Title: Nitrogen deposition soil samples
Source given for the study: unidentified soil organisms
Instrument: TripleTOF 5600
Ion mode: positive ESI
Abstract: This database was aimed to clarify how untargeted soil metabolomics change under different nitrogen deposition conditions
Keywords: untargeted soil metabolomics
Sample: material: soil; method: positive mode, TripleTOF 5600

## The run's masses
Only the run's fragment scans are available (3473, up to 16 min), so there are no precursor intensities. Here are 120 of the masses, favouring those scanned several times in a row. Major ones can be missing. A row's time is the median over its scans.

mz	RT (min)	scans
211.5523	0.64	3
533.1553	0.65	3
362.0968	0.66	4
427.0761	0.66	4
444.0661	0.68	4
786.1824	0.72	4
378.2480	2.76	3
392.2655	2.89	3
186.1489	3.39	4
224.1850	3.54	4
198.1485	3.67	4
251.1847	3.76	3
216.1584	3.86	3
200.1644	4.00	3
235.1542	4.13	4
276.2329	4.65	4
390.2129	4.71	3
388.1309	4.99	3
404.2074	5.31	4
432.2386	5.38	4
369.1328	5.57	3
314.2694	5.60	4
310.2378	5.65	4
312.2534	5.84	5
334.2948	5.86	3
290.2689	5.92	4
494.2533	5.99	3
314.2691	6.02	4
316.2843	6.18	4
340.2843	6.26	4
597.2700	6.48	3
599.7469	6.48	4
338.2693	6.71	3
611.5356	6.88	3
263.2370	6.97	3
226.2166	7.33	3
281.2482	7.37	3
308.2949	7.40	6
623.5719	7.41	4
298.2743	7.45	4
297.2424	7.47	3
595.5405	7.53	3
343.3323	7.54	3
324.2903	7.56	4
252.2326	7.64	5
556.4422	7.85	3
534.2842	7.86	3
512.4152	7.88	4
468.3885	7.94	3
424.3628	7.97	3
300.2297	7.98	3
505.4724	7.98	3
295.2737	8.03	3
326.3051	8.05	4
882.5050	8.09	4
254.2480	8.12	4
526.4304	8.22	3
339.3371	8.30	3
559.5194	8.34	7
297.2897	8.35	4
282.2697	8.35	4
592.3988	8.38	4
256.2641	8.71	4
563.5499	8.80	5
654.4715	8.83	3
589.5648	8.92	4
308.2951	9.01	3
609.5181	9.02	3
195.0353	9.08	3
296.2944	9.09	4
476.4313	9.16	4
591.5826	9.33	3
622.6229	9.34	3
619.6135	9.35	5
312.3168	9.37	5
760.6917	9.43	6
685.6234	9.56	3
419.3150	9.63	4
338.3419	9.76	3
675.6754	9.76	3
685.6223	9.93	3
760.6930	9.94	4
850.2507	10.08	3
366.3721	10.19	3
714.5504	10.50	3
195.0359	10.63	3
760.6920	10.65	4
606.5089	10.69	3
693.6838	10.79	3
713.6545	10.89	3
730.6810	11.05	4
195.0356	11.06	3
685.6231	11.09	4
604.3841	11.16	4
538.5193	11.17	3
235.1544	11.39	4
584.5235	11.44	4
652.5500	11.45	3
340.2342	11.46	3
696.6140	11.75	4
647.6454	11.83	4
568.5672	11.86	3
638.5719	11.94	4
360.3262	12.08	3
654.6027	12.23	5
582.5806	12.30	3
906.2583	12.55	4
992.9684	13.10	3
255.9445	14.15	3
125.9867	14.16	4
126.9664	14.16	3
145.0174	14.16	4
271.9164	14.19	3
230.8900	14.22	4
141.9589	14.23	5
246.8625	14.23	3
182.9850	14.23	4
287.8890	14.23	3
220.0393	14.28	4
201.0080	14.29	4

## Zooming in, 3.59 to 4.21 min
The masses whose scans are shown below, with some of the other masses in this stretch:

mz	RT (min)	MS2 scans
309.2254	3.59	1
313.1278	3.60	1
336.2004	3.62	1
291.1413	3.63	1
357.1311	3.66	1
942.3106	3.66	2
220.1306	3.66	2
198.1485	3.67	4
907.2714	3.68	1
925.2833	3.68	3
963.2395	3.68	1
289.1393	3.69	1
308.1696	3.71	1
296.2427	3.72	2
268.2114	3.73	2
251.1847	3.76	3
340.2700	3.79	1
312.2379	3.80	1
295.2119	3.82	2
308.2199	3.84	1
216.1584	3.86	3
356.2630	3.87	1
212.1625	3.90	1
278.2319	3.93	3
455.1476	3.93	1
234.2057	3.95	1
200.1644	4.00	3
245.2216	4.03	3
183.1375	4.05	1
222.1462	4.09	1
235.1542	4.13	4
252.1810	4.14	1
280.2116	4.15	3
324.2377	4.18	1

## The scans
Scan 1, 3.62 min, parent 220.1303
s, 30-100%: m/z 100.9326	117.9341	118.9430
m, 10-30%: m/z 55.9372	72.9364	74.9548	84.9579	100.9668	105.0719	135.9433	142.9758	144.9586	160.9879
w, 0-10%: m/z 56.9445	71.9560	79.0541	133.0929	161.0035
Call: Ion formula C11H19NNaO2+; adduct and structure open. Another ion of the same compound would help confirm this. Some main peaks are unassigned, so the spectrum may be mixed.

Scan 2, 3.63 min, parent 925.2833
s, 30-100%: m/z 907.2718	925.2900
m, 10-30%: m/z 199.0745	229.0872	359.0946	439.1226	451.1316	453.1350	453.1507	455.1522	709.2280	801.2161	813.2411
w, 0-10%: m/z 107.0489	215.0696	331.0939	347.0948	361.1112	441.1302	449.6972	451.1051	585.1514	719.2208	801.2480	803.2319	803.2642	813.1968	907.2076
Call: Likely formula C56H44O13 ([M+H]+, ion C56H45O13+). Likely class: 2-arylbenzofuran flavonoids.
Possible structures for C56H44O13 [M+H]+ (probability):
Kobophenol A, Oc1ccc(C2Oc3cc(O)cc(C4c5c(cc(O)cc5C5C(c6ccc(O)cc6)OC(c6ccc(O)cc6)C5c5cc(O)cc(O)c5)OC4c4ccc(O)cc4)c3C2c2cc(O)cc(O)c2)cc1, p=0.38
Oc1ccc(C2Oc3cc(O)cc(C4C(c5ccc(O)cc5)OC(c5ccc(O)cc5)C4c4cc(O)cc5c4C(c4cc(O)cc(O)c4)C(c4ccc(O)cc4)O5)c3C2c2cc(O)cc(O)c2)cc1, p=0.10
Oc1ccc(C2Oc3cc(O)c(C4C(c5ccc(O)cc5)OC(c5ccc(O)cc5)C4c4cc(O)cc(O)c4)cc3C2c2cc(O)cc3c2C(c2cc(O)cc(O)c2)C(c2ccc(O)cc2)O3)cc1, p=0.07
Nepalensinol E, Oc1ccc(C2Oc3cc(O)c(C4c5cc(C6C(c7ccc(O)cc7)OC(c7ccc(O)cc7)C6c6cc(O)cc(O)c6)c(O)cc5OC4c4ccc(O)cc4)cc3C2c2cc(O)cc(O)c2)cc1, p=0.04
other, p=0.41
Assigned peaks:
107.0489 C7H7O+
199.0745 C13H11O2+
215.0696 C13H11O3+
229.0872 C14H13O3+
439.1226 C20H23O11+
451.1051 C24H19O9+
451.1316 C32H19O3+
453.1350 C28H21O6+
453.1507 C32H21O3+
709.2280 C40H37O12+
801.2480 C53H37O8+
803.2319 C52H35O9+
803.2642 C53H39O8+
813.1968 C49H33O12+
907.2718 C56H43O12+
925.2900 C56H45O13+ (precursor)

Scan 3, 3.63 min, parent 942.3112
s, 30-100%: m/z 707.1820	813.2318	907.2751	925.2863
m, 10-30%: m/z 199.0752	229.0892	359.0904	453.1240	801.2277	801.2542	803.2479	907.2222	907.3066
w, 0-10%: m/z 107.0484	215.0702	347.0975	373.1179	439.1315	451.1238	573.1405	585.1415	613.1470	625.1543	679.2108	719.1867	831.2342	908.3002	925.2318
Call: Comes out with scan 2, and together they fit one molecule, C56H44O13, as [M+H]+ there and [M+NH4]+ here. That would make the ion C56H48NO13+.
Assigned peaks:
107.0484 C7H7O+
199.0752 C13H11O2+
215.0702 C13H11O3+
229.0892 C17H11N+•
347.0975 C14H19O10+
359.0904 C22H15O5+
439.1315 C31H19O3+
451.1238 C21H23O11+
707.1820 C42H29NO10+•
719.1867 C44H31O10+
803.2479 C49H39O11+
813.2318 C50H37O11+
907.2751 C56H43O12+
925.2863 C56H45O13+

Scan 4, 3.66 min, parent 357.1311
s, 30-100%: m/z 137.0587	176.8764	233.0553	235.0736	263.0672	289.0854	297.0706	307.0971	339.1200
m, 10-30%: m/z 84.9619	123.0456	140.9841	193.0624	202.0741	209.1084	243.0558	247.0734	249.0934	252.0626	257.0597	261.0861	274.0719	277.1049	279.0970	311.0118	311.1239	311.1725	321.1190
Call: Best ion formula, uncertain: C20H21O6+. This scan alone may not settle the call.

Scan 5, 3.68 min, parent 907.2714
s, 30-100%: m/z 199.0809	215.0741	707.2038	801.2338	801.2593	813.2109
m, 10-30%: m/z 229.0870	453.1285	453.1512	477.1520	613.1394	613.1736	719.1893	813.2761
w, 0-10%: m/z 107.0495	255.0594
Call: Elutes with scan 2, and the two masses fit one molecule, C56H44O13, as [M+H]+ there and [M+H-H2O]+ here. Without that clue: Tentatively Oc1ccc(C2Oc3cc(O)c4c(c3C2c2cc(O)cc(O)c2)C2C(c3ccc(O)cc3)c3c(O)cc(O)cc3C3c5c(cc(O)cc5C2C4c2ccc(O)cc2)OC3c2ccc(O)cc2)cc1 or a related isomer (C56H42O12, [M+H]+). Likely class: 2-arylbenzofuran flavonoids. This scan alone may not settle the call.
Assigned peaks:
107.0495 C7H7O+
199.0809 C6H15O7+
229.0870 C14H13O3+
453.1512 C32H21O3+
613.1736 C34H29O11+
707.2038 C47H31O7+
719.1893 C44H31O10+
801.2338 C49H37O11+
813.2109 C53H33O9+

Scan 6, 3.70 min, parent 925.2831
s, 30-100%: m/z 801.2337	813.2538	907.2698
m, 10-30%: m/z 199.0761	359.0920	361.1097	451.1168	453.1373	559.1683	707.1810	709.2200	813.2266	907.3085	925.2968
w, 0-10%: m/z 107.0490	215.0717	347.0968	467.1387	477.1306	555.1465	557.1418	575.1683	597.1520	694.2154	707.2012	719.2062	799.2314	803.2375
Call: Tentatively Kobophenol A, Oc1ccc(C2Oc3cc(O)cc(C4c5c(cc(O)cc5C5C(c6ccc(O)cc6)OC(c6ccc(O)cc6)C5c5cc(O)cc(O)c5)OC4c4ccc(O)cc4)c3C2c2cc(O)cc(O)c2)cc1 or a related isomer (C56H44O13, [M+H]+). Likely class: 2-arylbenzofuran flavonoids.
Possible structures for C56H44O13 [M+H]+ (probability):
Kobophenol A, Oc1ccc(C2Oc3cc(O)cc(C4c5c(cc(O)cc5C5C(c6ccc(O)cc6)OC(c6ccc(O)cc6)C5c5cc(O)cc(O)c5)OC4c4ccc(O)cc4)c3C2c2cc(O)cc(O)c2)cc1, p=0.15
Oc1ccc(C(O)C2c3c(C4c5cc(O)cc6c5C(c5cc(O)cc(O)c5C4c4ccc(O)cc4)C(c4ccc(O)cc4)O6)c(O)cc(O)c3C(c3ccc(O)cc3)C2c2cc(O)cc(O)c2)cc1, p=0.06
Oc1ccc(C(O)C2c3c4c(cc(O)c3C(c3ccc(O)cc3)C2c2cc(O)cc(O)c2)OC(c2ccc(O)cc2)C4c2cc(O)cc3c2C(c2cc(O)cc(O)c2)C(c2ccc(O)cc2)O3)cc1 (in silico), p=0.05
other, p=0.74
Assigned peaks:
107.0490 C7H7O+
199.0761 C13H11O2+
215.0717 C13H11O3+
347.0968 C14H19O10+
359.0920 C22H15O5+
361.1097 C22H17O5+
451.1168 C28H19O6+
453.1373 C21H25O11+
559.1683 C42H23O2+
707.1810 C39H31O13+
709.2200 C47H33O7+
719.2062 C48H31O7+
799.2314 C53H35O8+
801.2337 C49H37O11+
907.2698 C56H43O12+
925.2968 C56H45O13+ (precursor)

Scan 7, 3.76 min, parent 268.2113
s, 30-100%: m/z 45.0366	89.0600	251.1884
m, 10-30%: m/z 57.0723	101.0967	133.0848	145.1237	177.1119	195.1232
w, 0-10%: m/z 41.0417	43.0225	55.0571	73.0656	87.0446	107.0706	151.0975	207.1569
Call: Ion formula C12H30NO5+; adduct and structure open. Another ion of the same compound would help confirm this.

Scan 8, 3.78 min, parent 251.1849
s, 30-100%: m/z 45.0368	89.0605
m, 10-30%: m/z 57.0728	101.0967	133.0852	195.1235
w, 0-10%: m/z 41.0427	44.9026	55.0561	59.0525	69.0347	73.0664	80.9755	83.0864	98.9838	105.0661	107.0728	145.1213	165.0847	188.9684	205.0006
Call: Ion formula C12H27O5+; adduct and structure open. Likely class: Organooxygen compounds.
Assigned peaks:
89.0605 C4H9O2+
101.0967 C6H13O+
133.0852 C6H13O3+
145.1213 C8H17O2+
195.1235 C8H19O5+

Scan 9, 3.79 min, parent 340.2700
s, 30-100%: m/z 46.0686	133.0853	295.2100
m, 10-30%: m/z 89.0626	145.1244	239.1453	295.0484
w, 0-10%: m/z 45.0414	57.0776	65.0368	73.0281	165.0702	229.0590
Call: Best ion formula, uncertain: C16H38NO6+. This spectrum alone may not be enough to confirm it. Some main peaks are unassigned, so the spectrum may be mixed.

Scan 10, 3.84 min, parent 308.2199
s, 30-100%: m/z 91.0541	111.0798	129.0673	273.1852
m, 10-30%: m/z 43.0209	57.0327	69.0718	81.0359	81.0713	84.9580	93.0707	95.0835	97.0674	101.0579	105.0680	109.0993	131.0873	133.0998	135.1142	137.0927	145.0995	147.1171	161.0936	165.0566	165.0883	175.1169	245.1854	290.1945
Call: Best ion formula, uncertain: C18H30NO3+. This scan alone may not settle the call. Some main peaks are unassigned, so the spectrum may be mixed.

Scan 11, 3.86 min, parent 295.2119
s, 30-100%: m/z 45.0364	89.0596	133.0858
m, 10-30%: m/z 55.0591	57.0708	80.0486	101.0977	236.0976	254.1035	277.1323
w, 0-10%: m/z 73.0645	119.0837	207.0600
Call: [M+H]+ of C14H30O6; best candidate, uncertain: 2-[2-[2-[2-(2-butoxyethoxy)ethoxy]ethoxy]ethoxy]ethanol, CCCCOCCOCCOCCOCCOCCO. Likely class: Organooxygen compounds.
Possible structures for C14H30O6 [M+H]+ (probability):
2-[2-[2-[2-(2-butoxyethoxy)ethoxy]ethoxy]ethoxy]ethanol, CCCCOCCOCCOCCOCCOCCO, p=0.65
other, p=0.35
Assigned peaks:
57.0708 C4H9+
89.0596 C4H9O2+
133.0858 C6H13O3+

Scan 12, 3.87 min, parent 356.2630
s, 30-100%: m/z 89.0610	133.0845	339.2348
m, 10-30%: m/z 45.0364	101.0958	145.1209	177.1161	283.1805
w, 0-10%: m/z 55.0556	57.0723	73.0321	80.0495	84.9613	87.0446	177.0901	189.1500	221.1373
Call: Ion formula C16H38NO7+; adduct and structure open. This scan alone may not settle the call.

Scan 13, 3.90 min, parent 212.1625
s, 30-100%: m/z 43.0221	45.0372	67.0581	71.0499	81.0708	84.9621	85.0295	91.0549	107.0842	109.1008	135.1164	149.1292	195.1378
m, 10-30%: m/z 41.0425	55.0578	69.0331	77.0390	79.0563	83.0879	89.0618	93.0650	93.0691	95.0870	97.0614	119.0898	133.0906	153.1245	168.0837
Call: Fragments with one fitting formula: 135.1164 C10H15+, 109.1008 C8H13+.

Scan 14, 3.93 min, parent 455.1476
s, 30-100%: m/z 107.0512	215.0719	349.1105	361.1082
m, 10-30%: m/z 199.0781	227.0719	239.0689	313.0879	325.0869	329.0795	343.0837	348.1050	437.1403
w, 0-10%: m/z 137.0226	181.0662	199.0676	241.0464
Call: Ion formula C28H23O6+; adduct and structure open.

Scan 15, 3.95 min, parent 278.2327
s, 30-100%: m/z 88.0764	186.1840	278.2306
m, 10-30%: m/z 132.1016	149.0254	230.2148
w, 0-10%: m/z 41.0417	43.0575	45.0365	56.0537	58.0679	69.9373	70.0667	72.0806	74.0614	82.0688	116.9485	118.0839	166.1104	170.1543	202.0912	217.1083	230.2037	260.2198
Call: Fragments with one fitting formula: 88.0764 C4H10NO+, 72.0806 C4H10N+.

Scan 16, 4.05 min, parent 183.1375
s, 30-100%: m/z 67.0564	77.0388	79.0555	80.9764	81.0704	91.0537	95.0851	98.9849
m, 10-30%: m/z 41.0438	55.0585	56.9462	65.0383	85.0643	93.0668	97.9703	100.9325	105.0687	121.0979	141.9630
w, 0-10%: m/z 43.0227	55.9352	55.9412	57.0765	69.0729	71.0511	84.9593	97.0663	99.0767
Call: Ion formula C11H19O2+; adduct and structure open. Another ion of the same compound would help confirm this.

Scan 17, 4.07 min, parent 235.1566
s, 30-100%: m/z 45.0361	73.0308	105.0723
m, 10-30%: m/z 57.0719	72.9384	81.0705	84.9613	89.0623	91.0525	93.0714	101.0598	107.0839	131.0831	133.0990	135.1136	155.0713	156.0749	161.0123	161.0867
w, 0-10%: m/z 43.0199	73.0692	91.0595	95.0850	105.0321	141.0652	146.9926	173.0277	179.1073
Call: No annotation.

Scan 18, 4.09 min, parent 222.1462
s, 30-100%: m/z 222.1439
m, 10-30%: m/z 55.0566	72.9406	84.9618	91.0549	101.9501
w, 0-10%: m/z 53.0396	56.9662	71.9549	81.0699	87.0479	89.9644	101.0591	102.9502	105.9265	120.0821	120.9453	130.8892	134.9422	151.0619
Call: Fragments with one fitting formula: 81.0699 C6H9+, 53.0396 C4H5+.

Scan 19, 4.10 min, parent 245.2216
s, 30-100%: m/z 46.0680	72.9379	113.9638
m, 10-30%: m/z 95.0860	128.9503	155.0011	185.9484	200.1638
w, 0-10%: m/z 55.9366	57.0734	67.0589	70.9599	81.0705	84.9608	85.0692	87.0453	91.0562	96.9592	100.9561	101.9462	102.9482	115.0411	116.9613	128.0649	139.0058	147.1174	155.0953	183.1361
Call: Neutral losses: C2H7N to 200.1638.

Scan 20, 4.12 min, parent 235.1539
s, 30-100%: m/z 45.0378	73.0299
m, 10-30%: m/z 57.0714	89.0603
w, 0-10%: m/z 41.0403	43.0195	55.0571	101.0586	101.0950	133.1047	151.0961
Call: Best ion formula, uncertain: C11H23O5+. Another ion of the same compound would help confirm this. Some main peaks are unassigned, so the spectrum may be mixed.

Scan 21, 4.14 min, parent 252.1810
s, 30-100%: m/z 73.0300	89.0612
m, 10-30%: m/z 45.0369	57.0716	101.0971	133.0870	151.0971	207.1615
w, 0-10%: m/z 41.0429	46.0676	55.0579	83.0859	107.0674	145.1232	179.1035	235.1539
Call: Ion formula C11H26NO5+; adduct and structure open. Another ion of the same compound would help confirm this. Some main peaks are unassigned, so the spectrum may be mixed.

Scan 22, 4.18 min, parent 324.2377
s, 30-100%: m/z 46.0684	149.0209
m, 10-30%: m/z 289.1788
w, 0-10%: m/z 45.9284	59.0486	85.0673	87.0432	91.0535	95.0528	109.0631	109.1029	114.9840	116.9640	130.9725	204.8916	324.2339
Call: Fragments with one fitting formula: 87.0432 C4H7O2+, 59.0486 C3H7O+.

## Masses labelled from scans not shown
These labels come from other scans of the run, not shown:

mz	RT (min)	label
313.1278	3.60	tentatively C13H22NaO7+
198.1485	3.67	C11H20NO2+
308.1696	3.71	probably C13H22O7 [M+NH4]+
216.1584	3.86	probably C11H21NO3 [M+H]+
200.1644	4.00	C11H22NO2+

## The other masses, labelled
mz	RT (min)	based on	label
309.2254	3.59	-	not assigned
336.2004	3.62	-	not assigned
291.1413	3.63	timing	probably [M+H]+ of the molecule that gives 308.1696 (C13H22O7)
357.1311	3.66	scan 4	tentatively C20H21O6+
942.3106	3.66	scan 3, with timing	probably [M+NH4]+ of the molecule that gives 925.2833 (tentatively Kobophenol A or an isomer)
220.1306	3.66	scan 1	probably C11H19NNaO2+ (the spectrum may be mixed)
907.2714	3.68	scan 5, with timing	tentatively Oc1ccc(C2Oc3cc(O)c4c(c3C2c2cc(O)cc(O)c2)C2C(c3ccc(O)cc3)c3c(O)cc(O)cc3C3c5c(cc(O)cc5C2C4c2ccc(O)cc2)OC3c2ccc(O)cc2)cc1 or an isomer, C56H42O12 [M+H]+, though it may just be [M+H-H2O]+ of the molecule that gives 925.2833 (tentatively Kobophenol A or an isomer)
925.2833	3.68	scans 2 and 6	tentatively Kobophenol A or an isomer, C56H44O13 [M+H]+
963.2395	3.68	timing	probably [M+K]+ of the molecule that gives 925.2833 (tentatively Kobophenol A or an isomer)
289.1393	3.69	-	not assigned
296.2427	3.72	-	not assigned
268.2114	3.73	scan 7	probably C12H30NO5+
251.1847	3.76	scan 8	C12H27O5+
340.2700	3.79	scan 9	tentatively C16H38NO6+ (the spectrum may be mixed)
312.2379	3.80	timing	probably [M+NH4]+ of the molecule that gives 295.2119 (C14H30O6), usually a lab contaminant
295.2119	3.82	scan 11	tentatively 2-[2-[2-[2-(2-butoxyethoxy)ethoxy]ethoxy]ethoxy]ethanol, C14H30O6 [M+H]+, usually a lab contaminant
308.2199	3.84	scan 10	tentatively C18H30NO3+ (the spectrum may be mixed)
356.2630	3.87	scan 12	probably C16H38NO7+
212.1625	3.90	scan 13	not assigned
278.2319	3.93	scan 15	not assigned
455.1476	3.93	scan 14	probably C28H23O6+
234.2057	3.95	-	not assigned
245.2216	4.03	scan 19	not assigned
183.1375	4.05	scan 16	probably C11H19O2+
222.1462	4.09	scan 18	not assigned
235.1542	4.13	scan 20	tentatively C11H23O5+ (the spectrum may be mixed)
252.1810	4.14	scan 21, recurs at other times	probably C11H26NO5+ (the spectrum may be mixed) (perhaps background, or a peak's tail)
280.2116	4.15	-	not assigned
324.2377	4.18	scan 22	not assigned

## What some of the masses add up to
- At 3.68 min, 3 masses probably come from one molecule, tentatively Kobophenol A or an isomer (C56H44O13): 925.2833 [M+H]+, 942.3106 [M+NH4]+ and 963.2395 [M+K]+.
- At 3.71 min, 2 masses probably come from one molecule, C13H22O7: 308.1696 [M+NH4]+ and 291.1413 [M+H]+.
- At 3.82 min, 2 masses probably come from one molecule, tentatively 2-[2-[2-[2-(2-butoxyethoxy)ethoxy]ethoxy]ethoxy]ethanol (C14H30O6), usually a lab contaminant: 295.2119 [M+H]+ and 312.2379 [M+NH4]+.